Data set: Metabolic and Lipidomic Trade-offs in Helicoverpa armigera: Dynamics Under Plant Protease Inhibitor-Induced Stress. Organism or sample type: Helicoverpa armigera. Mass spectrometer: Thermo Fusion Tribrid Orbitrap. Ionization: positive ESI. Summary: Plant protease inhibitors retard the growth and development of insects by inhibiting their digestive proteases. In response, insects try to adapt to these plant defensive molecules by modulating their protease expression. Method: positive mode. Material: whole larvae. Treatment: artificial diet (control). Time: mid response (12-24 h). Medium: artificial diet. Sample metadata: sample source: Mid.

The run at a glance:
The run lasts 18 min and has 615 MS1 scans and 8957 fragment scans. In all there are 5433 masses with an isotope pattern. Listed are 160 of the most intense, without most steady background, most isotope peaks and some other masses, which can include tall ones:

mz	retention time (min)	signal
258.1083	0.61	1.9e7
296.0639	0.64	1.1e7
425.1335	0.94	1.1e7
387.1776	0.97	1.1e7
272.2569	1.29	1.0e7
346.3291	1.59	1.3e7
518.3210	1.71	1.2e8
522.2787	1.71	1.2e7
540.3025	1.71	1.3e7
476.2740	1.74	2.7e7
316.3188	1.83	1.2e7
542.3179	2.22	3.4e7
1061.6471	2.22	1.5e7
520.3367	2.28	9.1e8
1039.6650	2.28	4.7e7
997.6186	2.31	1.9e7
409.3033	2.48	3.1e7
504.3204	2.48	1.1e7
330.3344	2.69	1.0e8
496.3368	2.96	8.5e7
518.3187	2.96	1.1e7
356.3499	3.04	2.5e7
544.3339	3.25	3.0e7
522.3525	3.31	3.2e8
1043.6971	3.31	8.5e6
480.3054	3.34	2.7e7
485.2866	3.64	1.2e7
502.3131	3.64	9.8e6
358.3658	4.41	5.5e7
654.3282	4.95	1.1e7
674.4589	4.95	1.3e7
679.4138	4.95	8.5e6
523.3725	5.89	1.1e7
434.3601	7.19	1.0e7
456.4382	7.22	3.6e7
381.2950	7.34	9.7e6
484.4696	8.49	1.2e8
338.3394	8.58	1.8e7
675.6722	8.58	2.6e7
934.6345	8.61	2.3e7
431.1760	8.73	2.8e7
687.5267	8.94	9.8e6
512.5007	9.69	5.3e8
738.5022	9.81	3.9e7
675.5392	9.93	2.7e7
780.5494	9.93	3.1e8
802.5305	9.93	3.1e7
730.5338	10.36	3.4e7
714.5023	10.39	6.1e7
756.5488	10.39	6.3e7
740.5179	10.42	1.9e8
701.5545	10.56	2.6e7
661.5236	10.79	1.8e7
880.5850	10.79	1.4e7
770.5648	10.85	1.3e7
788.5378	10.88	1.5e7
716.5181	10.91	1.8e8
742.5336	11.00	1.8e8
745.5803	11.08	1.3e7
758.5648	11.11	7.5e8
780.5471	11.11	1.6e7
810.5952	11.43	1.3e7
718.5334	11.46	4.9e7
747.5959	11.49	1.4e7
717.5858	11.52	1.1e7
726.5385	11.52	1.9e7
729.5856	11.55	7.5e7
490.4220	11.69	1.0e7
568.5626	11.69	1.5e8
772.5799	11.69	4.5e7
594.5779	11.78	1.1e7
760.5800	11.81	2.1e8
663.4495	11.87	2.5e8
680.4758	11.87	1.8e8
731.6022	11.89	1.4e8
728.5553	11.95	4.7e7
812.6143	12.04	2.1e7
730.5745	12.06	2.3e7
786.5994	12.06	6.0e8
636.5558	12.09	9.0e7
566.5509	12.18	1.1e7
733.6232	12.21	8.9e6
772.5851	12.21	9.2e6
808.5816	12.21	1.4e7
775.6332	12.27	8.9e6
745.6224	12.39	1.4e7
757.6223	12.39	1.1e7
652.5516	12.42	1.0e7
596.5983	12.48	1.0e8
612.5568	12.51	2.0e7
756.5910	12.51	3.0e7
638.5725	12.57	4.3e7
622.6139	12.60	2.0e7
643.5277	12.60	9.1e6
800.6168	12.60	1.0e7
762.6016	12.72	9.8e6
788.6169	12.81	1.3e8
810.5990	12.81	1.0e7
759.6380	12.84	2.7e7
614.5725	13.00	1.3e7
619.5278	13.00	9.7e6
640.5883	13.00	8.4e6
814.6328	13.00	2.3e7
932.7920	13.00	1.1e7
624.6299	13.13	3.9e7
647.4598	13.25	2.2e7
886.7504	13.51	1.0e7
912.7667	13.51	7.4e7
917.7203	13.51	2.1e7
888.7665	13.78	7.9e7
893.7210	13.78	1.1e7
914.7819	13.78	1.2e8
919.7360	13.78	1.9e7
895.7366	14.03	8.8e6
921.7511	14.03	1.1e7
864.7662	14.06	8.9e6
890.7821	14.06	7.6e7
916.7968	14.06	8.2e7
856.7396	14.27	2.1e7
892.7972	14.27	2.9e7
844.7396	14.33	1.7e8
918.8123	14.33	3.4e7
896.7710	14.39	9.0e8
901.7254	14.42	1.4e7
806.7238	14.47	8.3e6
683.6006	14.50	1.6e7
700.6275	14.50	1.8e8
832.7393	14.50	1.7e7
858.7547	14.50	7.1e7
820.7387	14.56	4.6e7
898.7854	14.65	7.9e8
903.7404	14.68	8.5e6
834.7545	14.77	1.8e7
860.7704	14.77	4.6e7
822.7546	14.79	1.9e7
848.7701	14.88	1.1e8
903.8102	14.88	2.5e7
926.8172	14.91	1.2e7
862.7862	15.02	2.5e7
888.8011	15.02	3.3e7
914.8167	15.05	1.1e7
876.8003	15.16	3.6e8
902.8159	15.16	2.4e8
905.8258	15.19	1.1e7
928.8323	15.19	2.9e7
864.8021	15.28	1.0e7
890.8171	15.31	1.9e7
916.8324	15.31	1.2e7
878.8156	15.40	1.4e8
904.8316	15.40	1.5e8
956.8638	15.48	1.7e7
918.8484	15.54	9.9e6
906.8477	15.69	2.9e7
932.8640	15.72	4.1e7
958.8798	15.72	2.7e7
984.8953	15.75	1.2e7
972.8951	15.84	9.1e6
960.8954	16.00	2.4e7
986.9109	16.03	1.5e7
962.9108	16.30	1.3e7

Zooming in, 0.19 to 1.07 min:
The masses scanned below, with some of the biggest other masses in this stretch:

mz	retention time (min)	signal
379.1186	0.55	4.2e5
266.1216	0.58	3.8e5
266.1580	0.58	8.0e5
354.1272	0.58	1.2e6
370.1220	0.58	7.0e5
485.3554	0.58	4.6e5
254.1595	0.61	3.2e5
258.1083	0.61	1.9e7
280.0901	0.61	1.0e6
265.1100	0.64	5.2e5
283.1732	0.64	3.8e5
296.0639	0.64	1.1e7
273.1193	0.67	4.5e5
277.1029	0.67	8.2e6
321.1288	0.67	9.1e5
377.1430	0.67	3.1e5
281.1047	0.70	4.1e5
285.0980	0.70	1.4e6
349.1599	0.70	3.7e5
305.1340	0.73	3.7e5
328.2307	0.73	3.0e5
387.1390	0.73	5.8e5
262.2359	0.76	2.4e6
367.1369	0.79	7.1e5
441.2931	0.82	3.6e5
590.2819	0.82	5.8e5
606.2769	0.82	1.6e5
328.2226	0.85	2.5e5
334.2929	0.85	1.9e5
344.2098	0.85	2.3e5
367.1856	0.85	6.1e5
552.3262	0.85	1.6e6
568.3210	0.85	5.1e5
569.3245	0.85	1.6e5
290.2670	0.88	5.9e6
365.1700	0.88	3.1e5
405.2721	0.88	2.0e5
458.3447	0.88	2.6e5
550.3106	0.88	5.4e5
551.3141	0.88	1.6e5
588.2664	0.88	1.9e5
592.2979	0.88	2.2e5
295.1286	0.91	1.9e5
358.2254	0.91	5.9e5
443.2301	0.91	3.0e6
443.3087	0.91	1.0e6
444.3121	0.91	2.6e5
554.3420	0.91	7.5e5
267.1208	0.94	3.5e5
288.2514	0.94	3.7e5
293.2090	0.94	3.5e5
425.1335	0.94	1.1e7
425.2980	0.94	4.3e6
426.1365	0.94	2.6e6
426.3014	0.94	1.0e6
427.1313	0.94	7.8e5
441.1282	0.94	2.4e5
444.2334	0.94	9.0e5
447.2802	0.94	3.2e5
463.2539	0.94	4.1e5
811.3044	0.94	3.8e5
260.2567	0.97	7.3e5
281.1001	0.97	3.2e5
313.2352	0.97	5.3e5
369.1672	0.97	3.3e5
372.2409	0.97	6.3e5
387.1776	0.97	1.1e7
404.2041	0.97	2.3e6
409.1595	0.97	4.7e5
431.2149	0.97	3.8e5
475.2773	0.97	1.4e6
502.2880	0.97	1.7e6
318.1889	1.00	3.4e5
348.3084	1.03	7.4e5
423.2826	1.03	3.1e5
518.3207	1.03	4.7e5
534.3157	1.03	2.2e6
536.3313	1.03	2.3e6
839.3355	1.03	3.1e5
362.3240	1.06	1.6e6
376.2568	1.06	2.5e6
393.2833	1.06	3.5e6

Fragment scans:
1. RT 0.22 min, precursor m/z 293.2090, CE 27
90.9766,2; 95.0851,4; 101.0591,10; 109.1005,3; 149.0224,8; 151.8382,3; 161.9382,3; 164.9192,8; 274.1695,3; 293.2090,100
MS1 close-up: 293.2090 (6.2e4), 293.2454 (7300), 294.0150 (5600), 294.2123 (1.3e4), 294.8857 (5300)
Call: Ion formula probably C18H29O3+. This scan alone may not settle the call.

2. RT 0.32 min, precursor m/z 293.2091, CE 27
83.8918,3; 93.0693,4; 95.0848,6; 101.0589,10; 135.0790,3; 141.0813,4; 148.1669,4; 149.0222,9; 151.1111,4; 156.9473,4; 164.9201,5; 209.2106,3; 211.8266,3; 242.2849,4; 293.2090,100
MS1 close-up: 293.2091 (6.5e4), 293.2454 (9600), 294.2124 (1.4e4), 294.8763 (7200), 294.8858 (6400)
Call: Ion formula probably C18H29O3+. This scan alone may not settle the call.

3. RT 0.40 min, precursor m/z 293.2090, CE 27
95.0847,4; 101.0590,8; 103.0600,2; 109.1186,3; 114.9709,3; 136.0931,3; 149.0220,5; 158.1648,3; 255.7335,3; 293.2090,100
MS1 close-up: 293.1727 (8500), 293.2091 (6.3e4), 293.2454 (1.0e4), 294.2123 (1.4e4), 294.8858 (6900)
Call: Ion formula probably C18H29O3+. This scan alone may not settle the call.

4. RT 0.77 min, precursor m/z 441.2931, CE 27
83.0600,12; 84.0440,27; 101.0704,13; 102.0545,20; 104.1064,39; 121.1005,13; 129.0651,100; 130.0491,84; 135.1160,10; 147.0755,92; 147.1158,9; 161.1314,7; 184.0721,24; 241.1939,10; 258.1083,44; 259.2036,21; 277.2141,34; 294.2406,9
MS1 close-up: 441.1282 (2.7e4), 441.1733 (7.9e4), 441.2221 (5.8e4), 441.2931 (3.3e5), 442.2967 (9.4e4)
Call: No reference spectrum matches. No formula scored well. By mass alone: 104.1064 C5H14NO+, 102.0545 C4H8NO2+, 101.0704 C4H9N2O+. Often a marker: 104.1064 (choline); isomers are possible.

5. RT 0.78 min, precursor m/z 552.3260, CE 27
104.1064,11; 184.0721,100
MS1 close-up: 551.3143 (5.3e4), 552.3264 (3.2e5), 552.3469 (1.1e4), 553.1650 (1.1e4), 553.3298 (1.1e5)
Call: Tentatively the lipid LPC 18:2;O2 (C26H50NO9P, [M+H]+). Confidence 0.89.
Peak assignments:
- m/z 184.0721 C5H15NO4P+
- m/z 104.1064 C5H14NO+

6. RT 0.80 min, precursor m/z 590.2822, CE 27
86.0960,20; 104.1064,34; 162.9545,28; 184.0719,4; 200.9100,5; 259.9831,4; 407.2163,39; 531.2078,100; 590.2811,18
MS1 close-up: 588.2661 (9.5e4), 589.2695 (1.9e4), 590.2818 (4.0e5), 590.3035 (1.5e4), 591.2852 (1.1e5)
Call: Elutes with scan 5, and the two masses fit one molecule, C26H50NO9P, as [M+H]+ there and [M+K]+ here. The ion is then C26H50KNO9P+.
Peak assignments:
- m/z 590.2811 C26H50KNO9P+ precursor
- m/z 531.2078 C23H41KO9P+ loss of C3H9N
- m/z 162.9545 C2H5KO4P+
- m/z 104.1064 C5H14NO+
- m/z 86.0960 C5H12N+

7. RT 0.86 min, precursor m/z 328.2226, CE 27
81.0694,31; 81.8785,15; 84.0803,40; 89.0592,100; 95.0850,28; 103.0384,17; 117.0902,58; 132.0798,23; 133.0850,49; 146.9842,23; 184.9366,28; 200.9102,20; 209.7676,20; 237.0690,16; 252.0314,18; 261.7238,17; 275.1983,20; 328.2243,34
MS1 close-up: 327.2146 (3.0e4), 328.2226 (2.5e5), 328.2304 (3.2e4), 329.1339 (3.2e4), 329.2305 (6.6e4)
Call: Ion formula probably C16H35KNO3+. Another ion of the same compound would help confirm this. Confidence 0.71.
Peak assignments:
- m/z 328.2243 C16H35KNO3+ precursor
- m/z 117.0902 C6H13O2+
- m/z 103.0384 C4H7O3+
- m/z 95.0850 C7H11+
- m/z 84.0803 C5H10N+
- m/z 81.0694 C6H9+

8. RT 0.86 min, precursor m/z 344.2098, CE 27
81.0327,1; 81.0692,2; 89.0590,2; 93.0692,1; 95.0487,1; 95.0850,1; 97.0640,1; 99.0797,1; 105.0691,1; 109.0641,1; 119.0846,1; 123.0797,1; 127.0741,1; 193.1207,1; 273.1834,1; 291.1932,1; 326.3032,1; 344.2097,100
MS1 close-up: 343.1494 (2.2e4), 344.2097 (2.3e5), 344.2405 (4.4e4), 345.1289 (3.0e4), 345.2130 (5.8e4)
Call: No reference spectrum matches. No formula scored well. By mass alone: 89.0590 C4H9O2+. Often a marker: 89.0590 (polyethylene glycol unit); isomers are possible.

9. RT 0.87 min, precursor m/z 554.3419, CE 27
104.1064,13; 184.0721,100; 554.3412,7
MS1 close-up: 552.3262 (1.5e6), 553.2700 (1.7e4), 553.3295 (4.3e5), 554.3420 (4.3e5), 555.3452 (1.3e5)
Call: C26H53NO9P+; most likely C26H52NO9P as [M+H]+. No structure assigned. Confidence 0.97. Likely class: Glycerophospholipids.
Chance of each structure for C26H52NO9P [M+H]+:
- CC(=O)OC(COCCCCCCCCCCCCCCCC(=O)O)COP(=O)([O-])OCC[N+](C)(C)C (0.09)
- something else (0.91)
Peak assignments:
- m/z 554.3412 C26H53NO9P+ precursor
- m/z 184.0721 C5H15NO4P+
- m/z 104.1064 C5H14NO+

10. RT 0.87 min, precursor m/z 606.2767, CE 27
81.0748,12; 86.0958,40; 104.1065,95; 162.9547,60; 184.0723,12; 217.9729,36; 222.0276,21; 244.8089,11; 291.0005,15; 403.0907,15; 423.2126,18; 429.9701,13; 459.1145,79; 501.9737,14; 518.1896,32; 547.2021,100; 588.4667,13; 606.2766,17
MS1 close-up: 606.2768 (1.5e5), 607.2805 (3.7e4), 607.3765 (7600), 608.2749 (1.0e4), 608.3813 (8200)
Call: Tentatively the lipid PC 18:1;O2 (C26H50NO10P, [M+K]+). Another ion of the same compound would help confirm this. Confidence 0.63.
Peak assignments:
- m/z 606.2766 C26H50KNO10P+ precursor
- m/z 547.2021 C23H41KO10P+ loss of C3H9N
- m/z 518.1896 C21H38KNO9P+ loss of C5H12O
- m/z 403.0907 C15H25KO8P+
- m/z 162.9547 C2H5KO4P+
- m/z 104.1065 C5H14NO+
- m/z 86.0958 C5H12N+

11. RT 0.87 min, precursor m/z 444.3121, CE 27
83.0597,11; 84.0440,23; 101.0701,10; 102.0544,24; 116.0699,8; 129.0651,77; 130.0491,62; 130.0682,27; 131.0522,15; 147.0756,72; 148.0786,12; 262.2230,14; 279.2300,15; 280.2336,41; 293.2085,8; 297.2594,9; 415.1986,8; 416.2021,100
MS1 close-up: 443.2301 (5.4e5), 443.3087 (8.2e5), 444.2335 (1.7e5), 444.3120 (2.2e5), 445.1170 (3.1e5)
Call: Ion formula probably C23H43N2O6+. What was isolated is the M+1 isotope of that ion. Confidence 0.70. The spectrum may be mixed.

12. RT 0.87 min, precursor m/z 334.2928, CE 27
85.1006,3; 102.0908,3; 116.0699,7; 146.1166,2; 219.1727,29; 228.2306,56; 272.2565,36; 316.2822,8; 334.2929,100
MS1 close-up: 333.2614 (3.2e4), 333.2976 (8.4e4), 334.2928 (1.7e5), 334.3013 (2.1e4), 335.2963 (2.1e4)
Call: C18H40NO4+; most likely C18H39NO4 as [M+H]+. No structure assigned. Confidence 0.88.
Chance of each structure for C18H39NO4 [M+H]+:
- 2-[2-[decyl-[2-(2-hydroxyethoxy)ethyl]amino]ethoxy]ethanol, CCCCCCCCCCN(CCOCCO)CCOCCO (0.45)
- OCCCCCCCCCCCCN(CCO)CCOCCO (in silico) (0.05)
- something else (0.50)
Peak assignments:
- m/z 334.2929 C18H40NO4+ precursor
- m/z 316.2822 C18H38NO3+ loss of H2O
- m/z 272.2565 C16H34NO2+ loss of C2H6O2
- m/z 228.2306 C14H30NO+
- m/z 146.1166 C7H16NO2+
- m/z 116.0699 C5H10NO2+
- m/z 102.0908 C5H12NO+
- m/z 85.1006 C6H13+

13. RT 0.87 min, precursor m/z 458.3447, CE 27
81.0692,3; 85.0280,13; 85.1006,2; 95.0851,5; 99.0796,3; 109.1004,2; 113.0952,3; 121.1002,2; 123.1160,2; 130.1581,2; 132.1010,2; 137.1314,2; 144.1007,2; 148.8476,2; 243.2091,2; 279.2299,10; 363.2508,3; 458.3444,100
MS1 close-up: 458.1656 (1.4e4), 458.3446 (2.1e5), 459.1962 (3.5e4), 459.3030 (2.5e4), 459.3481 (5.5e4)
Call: Level 3: CAR 18:1;O2 | C25H47NO6 | [M+H]+.
Peak assignments:
- m/z 458.3444 C25H48NO6+ precursor
- m/z 363.2508 C22H35O4+
- m/z 279.2299 C18H31O2+
- m/z 243.2091 C18H27+
- m/z 144.1007 C7H14NO2+
- m/z 137.1314 C10H17+
- m/z 132.1010 C6H14NO2+
- m/z 130.1581 C8H20N+
- m/z 123.1160 C9H15+
- m/z 121.1002 C9H13+
- m/z 113.0952 C7H13O+
- m/z 109.1004 C8H13+
- m/z 99.0796 C6H11O+
- m/z 95.0851 C7H11+
- m/z 85.1006 C6H13+
- m/z 85.0280 C4H5O2+
- m/z 81.0692 C6H9+

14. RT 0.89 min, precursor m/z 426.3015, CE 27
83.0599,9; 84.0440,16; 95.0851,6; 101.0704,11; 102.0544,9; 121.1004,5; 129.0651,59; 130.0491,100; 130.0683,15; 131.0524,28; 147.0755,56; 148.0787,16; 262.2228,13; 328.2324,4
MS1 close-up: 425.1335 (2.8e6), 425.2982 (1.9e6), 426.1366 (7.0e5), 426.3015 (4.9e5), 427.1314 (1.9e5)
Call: C23H41N2O5+; most likely C23H40N2O5 as [M+H]+. No structure assigned. Confidence 0.83. Likely class: Carboxylic acids and derivatives. What was isolated is the M+1 isotope of that ion. The spectrum may be mixed.

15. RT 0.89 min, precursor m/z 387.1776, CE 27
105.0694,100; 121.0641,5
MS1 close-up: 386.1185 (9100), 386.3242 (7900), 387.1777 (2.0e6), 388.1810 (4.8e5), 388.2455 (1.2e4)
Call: [M+H]+ of C22H26O6; best candidate, uncertain: Cc1ccc(C2OC3COC(c4ccc(C)cc4)OC3C(C(O)CO)O2)cc1. Confidence 0.66.
Chance of each structure for C22H26O6 [M+H]+:
- Cc1ccc(C2OC3COC(c4ccc(C)cc4)OC3C(C(O)CO)O2)cc1 (0.66)
- Cc1ccccc1C1OC2COC(c3ccccc3C)OC2C(C(O)CO)O1 (0.03)
- something else (0.31)
Peak assignments:
- m/z 121.0641 C8H9O+
- m/z 105.0694 C8H9+

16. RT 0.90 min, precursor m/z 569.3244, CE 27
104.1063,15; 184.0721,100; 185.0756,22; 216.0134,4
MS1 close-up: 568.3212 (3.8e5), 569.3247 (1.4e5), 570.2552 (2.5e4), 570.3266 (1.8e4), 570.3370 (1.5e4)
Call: Tentatively the lipid PC 18:1;O2 (C26H50NO10P, [M+H]+). What was isolated is the M+1 isotope of that ion. Confidence 0.72.

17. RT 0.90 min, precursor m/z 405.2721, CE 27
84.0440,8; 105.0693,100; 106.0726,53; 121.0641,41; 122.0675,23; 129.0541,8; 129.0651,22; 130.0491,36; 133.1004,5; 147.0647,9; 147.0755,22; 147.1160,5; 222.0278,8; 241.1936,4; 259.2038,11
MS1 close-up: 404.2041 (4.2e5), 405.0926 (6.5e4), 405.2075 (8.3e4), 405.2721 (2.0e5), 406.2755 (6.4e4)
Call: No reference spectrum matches. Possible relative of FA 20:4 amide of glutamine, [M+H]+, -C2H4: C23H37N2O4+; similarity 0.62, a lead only. No formula scored well. The spectrum may be mixed.

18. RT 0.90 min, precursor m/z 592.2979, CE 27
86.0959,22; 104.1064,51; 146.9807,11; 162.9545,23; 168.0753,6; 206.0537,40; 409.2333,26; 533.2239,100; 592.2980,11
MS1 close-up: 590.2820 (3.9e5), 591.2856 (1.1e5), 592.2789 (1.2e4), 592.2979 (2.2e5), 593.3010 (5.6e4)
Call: Appears at about the same time as scan 9, and together they fit one molecule, C26H52NO9P, as [M+H]+ there and [M+K]+ here. Tentatively the lipid PC 18:0;O (C26H52NO9P, [M+K]+). Another ion of the same compound would help confirm this. Confidence 0.65.
Peak assignments:
- m/z 592.2980 C26H52KNO9P+ precursor
- m/z 533.2239 C23H43KO9P+ loss of C3H9N
- m/z 162.9545 C2H5KO4P+
- m/z 104.1064 C5H14NO+
- m/z 86.0959 C5H12N+

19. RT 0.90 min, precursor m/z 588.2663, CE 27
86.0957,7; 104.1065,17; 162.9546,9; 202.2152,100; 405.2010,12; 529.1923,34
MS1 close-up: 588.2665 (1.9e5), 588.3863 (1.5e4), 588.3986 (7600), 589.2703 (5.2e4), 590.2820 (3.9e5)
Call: Ion formula probably C26H48KNO9P+. Another ion of the same compound would help confirm this. Confidence 0.60.
Peak assignments:
- m/z 529.1923 C23H39KO9P+ loss of C3H9N
- m/z 202.2152 C12H28NO+
- m/z 162.9546 C2H5KO4P+
- m/z 104.1065 C5H14NO+
- m/z 86.0957 C5H12N+

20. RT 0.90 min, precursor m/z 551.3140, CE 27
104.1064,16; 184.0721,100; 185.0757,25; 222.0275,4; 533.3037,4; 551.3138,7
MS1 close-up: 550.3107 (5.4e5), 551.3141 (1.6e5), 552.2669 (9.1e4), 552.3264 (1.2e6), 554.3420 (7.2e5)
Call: Ion formula probably C26H49NO9P+. What was isolated is the M+1 isotope of that ion. Confidence 0.75.

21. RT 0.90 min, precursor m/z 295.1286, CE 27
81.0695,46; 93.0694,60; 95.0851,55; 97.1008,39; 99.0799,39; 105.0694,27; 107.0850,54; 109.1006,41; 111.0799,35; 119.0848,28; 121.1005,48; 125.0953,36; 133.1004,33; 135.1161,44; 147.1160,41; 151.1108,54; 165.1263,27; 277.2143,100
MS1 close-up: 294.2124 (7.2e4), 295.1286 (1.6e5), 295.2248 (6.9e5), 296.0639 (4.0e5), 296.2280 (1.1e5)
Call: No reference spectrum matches. No formula scored well. By mass alone: 97.1008 C7H13+. The spectrum may be mixed.

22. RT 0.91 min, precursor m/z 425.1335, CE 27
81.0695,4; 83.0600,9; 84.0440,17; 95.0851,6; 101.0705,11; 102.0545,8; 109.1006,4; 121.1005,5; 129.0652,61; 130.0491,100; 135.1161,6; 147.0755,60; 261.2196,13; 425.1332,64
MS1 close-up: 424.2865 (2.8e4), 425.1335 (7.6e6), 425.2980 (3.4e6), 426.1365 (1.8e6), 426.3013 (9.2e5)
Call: Elutes with scan 15, and together they fit one molecule, C22H26O6, as [M+H]+ there and [M+K]+ here. That would make the ion C22H26KO6+.

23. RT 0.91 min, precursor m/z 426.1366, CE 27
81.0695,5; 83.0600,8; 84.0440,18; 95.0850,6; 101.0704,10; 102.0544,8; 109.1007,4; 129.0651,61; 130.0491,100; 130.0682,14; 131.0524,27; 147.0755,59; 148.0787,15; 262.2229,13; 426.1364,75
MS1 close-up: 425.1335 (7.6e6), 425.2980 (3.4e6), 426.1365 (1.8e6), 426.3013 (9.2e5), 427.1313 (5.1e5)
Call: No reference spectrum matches. No formula scored well. By mass alone: 102.0544 C4H8NO2+, 101.0704 C4H9N2O+.

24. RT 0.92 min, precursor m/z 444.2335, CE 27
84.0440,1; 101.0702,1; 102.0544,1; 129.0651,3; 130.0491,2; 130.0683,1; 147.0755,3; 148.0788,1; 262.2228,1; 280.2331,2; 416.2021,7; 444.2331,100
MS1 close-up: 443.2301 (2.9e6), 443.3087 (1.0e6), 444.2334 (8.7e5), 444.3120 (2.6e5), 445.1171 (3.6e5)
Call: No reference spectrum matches. No formula scored well. Neutral losses: C2H4 to 416.2021. By mass alone: 102.0544 C4H8NO2+, 101.0702 C4H9N2O+.

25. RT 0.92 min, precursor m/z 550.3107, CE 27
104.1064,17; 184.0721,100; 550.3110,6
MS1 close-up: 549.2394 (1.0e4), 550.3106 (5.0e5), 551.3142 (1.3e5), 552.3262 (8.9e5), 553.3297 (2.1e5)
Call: Ion formula C26H49NO9P+; adduct and structure open. Confidence 0.93. Likely class: Glycerophospholipids.
Peak assignments:
- m/z 550.3110 C26H49NO9P+ precursor
- m/z 184.0721 C5H15NO4P+
- m/z 104.1064 C5H14NO+

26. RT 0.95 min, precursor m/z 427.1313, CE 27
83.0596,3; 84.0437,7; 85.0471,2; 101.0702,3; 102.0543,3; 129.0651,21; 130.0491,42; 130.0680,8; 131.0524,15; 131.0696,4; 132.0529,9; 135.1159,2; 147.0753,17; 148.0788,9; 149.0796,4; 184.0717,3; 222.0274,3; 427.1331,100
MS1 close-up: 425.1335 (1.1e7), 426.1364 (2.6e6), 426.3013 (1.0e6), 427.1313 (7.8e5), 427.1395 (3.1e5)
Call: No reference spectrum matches. Formula candidates: C22H23N2O5S+ 0.15. By mass alone: 102.0543 C4H8NO2+, 101.0702 C4H9N2O+.

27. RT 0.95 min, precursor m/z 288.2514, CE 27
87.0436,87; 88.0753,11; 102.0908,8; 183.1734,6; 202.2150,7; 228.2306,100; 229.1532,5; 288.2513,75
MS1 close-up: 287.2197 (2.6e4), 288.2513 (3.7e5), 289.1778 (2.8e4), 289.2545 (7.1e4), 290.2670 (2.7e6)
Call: C16H34NO3+; most likely C16H33NO3 as [M+H]+. No structure assigned. Confidence 0.91.
Chance of each structure for C16H33NO3 [M+H]+:
- CCCCCCCCCCN(CCO)CCOC(C)=O (in silico) (0.20)
- something else (0.80)
Peak assignments:
- m/z 288.2513 C16H34NO3+ precursor
- m/z 228.2306 C14H30NO+ loss of C2H4O2
- m/z 202.2150 C12H28NO+ loss of C4H6O2
- m/z 183.1734 C12H23O+
- m/z 102.0908 C5H12NO+
- m/z 88.0753 C4H10NO+
- m/z 87.0436 C4H7O2+

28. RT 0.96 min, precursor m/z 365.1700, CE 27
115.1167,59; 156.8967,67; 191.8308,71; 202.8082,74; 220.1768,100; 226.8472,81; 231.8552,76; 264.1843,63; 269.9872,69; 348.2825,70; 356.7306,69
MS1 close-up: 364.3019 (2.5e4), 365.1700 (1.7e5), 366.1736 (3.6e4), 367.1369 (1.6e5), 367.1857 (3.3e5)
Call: Ion formula probably C18H25N2O6+.

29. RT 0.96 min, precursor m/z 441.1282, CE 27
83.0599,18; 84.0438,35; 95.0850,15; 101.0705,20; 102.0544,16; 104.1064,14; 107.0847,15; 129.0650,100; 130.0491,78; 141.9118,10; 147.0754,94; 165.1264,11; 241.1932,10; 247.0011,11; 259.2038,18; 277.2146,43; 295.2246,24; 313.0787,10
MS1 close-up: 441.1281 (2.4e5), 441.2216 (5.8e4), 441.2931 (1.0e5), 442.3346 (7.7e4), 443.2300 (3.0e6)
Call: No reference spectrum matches. No formula scored well. By mass alone: 104.1064 C5H14NO+, 102.0544 C4H8NO2+, 101.0705 C4H9N2O+.

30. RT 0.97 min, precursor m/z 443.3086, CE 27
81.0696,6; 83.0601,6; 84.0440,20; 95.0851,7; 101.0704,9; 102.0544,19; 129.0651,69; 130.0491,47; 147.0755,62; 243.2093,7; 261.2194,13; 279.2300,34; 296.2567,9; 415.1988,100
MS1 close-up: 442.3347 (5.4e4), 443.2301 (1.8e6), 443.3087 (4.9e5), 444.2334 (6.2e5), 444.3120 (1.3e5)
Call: Ion formula probably C23H43N2O6+. Another ion of the same compound would help confirm this. Confidence 0.84. The spectrum may be mixed.
Peak assignments:
- m/z 296.2567 C18H34NO2+
- m/z 279.2300 C18H31O2+
- m/z 261.2194 C18H29O+
- m/z 243.2093 C18H27+
- m/z 147.0755 C5H11N2O3+
- m/z 130.0491 C5H8NO3+
- m/z 129.0651 C5H9N2O2+
- m/z 102.0544 C4H8NO2+
- m/z 101.0704 C4H9N2O+
- m/z 95.0851 C7H11+
- m/z 84.0440 C4H6NO+
- m/z 83.0601 C4H7N2+
- m/z 81.0696 C6H9+

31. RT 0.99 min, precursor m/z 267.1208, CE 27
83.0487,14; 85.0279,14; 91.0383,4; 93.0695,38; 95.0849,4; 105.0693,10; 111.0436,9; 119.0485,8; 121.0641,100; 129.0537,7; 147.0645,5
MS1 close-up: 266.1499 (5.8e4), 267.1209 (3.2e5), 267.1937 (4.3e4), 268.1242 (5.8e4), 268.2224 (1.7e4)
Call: Ion formula C14H19O5+; adduct and structure open. Confidence 0.99.
Peak assignments:
- m/z 147.0645 C6H11O4+
- m/z 129.0537 C6H9O3+
- m/z 121.0641 C8H9O+
- m/z 119.0485 C8H7O+
- m/z 111.0436 C6H7O2+
- m/z 105.0693 C8H9+
- m/z 95.0849 C7H11+
- m/z 93.0695 C7H9+
- m/z 91.0383 C3H7O3+
- m/z 85.0279 C4H5O2+
- m/z 83.0487 C5H7O+

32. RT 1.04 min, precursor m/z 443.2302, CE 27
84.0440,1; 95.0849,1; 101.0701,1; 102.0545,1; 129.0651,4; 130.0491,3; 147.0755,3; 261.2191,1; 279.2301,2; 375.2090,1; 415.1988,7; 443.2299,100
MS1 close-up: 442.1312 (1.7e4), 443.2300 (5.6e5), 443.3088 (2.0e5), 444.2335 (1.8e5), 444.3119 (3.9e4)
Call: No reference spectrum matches. Formula candidates: C23H31N4O5+ 0.10. Neutral losses: C2H4 to 415.1988. By mass alone: 102.0545 C4H8NO2+, 101.0701 C4H9N2O+.

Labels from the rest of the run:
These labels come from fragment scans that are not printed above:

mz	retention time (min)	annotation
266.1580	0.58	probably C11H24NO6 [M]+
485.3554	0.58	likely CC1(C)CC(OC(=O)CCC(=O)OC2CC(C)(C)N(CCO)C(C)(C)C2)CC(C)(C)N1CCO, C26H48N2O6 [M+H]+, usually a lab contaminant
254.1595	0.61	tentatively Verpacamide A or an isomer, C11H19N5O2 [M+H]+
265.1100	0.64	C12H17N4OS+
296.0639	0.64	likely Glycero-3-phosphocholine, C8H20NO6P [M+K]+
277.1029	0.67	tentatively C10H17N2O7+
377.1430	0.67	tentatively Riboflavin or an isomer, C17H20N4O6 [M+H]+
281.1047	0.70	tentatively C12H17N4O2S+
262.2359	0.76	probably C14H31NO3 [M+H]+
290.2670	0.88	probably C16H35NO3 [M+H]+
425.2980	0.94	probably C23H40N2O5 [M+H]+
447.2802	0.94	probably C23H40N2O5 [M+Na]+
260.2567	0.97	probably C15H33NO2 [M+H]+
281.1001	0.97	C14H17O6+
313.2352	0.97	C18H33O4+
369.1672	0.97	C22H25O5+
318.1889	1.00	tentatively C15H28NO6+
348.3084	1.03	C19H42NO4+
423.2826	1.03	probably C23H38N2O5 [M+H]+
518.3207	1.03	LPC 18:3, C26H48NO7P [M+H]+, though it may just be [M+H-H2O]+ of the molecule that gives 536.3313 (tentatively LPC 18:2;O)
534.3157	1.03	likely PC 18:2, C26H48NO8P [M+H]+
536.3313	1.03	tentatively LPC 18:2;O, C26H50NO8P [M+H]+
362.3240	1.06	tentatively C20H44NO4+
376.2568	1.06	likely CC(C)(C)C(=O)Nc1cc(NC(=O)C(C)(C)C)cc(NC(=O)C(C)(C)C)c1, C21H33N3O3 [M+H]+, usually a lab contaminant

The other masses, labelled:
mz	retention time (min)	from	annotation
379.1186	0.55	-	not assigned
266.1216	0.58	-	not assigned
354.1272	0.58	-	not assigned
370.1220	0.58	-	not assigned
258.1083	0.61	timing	probably [M+H]+ of the molecule that gives 296.0639 (likely Glycero-3-phosphocholine)
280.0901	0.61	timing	probably [M+Na]+ of the molecule that gives 296.0639 (likely Glycero-3-phosphocholine)
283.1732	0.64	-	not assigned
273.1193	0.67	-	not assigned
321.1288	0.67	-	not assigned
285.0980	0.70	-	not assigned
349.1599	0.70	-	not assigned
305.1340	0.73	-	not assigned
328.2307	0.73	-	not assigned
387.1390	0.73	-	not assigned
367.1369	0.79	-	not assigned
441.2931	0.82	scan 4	not assigned
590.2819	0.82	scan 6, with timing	probably [M+K]+ of the molecule that gives 552.3262 (tentatively LPC 18:2;O2)
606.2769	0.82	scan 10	tentatively PC 18:1;O2, C26H50NO10P [M+K]+
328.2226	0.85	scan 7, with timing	probably [M+K]+ of the molecule that gives 290.2670 (C16H35NO3)
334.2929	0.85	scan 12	probably C18H39NO4 [M+H]+
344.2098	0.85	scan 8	not assigned
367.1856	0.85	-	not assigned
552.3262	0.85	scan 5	tentatively LPC 18:2;O2, C26H50NO9P [M+H]+
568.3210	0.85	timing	probably [M+H]+ of the molecule that gives 606.2769 (tentatively PC 18:1;O2)
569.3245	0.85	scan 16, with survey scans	probably an isotope peak of 568.3210
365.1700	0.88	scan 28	tentatively C18H25N2O6+
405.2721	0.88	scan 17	not assigned
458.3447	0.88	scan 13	CAR 18:1;O2, C25H47NO6 [M+H]+
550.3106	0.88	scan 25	C26H49NO9P+
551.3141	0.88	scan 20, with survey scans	probably an isotope peak of 550.3106
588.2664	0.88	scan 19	tentatively C26H48KNO9P+
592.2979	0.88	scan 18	tentatively PC 18:0;O, C26H52NO9P [M+K]+
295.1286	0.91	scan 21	not assigned
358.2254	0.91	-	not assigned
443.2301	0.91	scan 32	not assigned
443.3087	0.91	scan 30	tentatively C23H43N2O6+ (the spectrum may be mixed)
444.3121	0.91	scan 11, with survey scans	probably an isotope peak of 443.3087
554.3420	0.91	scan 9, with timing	probably [M+H]+ of the molecule that gives 592.2979 (tentatively PC 18:0;O)
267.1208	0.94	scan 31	C14H19O5+
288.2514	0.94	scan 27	probably C16H33NO3 [M+H]+
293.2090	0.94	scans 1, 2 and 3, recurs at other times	tentatively C18H29O3+ (perhaps background, or a peak's tail)
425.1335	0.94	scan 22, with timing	probably [M+K]+ of the molecule that gives 387.1776 (C22H26O6)
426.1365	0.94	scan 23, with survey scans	probably an isotope peak of 425.1335
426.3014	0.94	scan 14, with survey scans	probably an isotope peak of 425.2980
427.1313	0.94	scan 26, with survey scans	probably an isotope peak of 425.1335
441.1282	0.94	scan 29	not assigned
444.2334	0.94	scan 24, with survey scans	probably an isotope peak of 443.2301
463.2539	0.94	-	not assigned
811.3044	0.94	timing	probably [2M+K]+ of the molecule that gives 387.1776 (C22H26O6)
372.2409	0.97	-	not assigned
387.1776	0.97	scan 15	tentatively Cc1ccc(C2OC3COC(c4ccc(C)cc4)OC3C(C(O)CO)O2)cc1, C22H26O6 [M+H]+
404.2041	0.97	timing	probably [M+NH4]+ of the molecule that gives 387.1776 (C22H26O6)
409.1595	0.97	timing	probably [M+Na]+ of the molecule that gives 387.1776 (C22H26O6)
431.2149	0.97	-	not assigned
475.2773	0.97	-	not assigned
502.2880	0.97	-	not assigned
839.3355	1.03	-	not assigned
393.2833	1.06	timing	probably [M+NH4]+ of the molecule that gives 376.2568 (C21H33N3O3), usually a lab contaminant

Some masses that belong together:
- At 0.64 min, 3 masses probably come from one molecule, likely Glycero-3-phosphocholine (C8H20NO6P): 296.0639 [M+K]+, 258.1083 [M+H]+ and 280.0901 [M+Na]+.
- At 0.82 min, 2 masses probably come from one molecule, tentatively PC 18:1;O2 (C26H50NO10P): 606.2769 [M+K]+ and 568.3210 [M+H]+.
- At 0.85 min, 2 masses probably come from one molecule, tentatively LPC 18:2;O2 (C26H50NO9P): 552.3262 [M+H]+ and 590.2819 [M+K]+.
- At 0.88 min, 2 masses probably come from one molecule, tentatively PC 18:0;O (C26H52NO9P): 592.2979 [M+K]+ and 554.3420 [M+H]+.
- At 0.88 min, 2 masses probably come from one molecule, C16H35NO3: 290.2670 [M+H]+ and 328.2226 [M+K]+.
- At 0.97 min, 5 masses probably come from one molecule, tentatively Cc1ccc(C2OC3COC(c4ccc(C)cc4)OC3C(C(O)CO)O2)cc1 (C22H26O6): 387.1776 [M+H]+, 409.1595 [M+Na]+, 404.2041 [M+NH4]+, 425.1335 [M+K]+ and 811.3044 [2M+K]+.
- At 1.06 min, 2 masses probably come from one molecule, likely CC(C)(C)C(=O)Nc1cc(NC(=O)C(C)(C)C)cc(NC(=O)C(C)(C)C)c1 (C21H33N3O3), usually a lab contaminant: 376.2568 [M+H]+ and 393.2833 [M+NH4]+.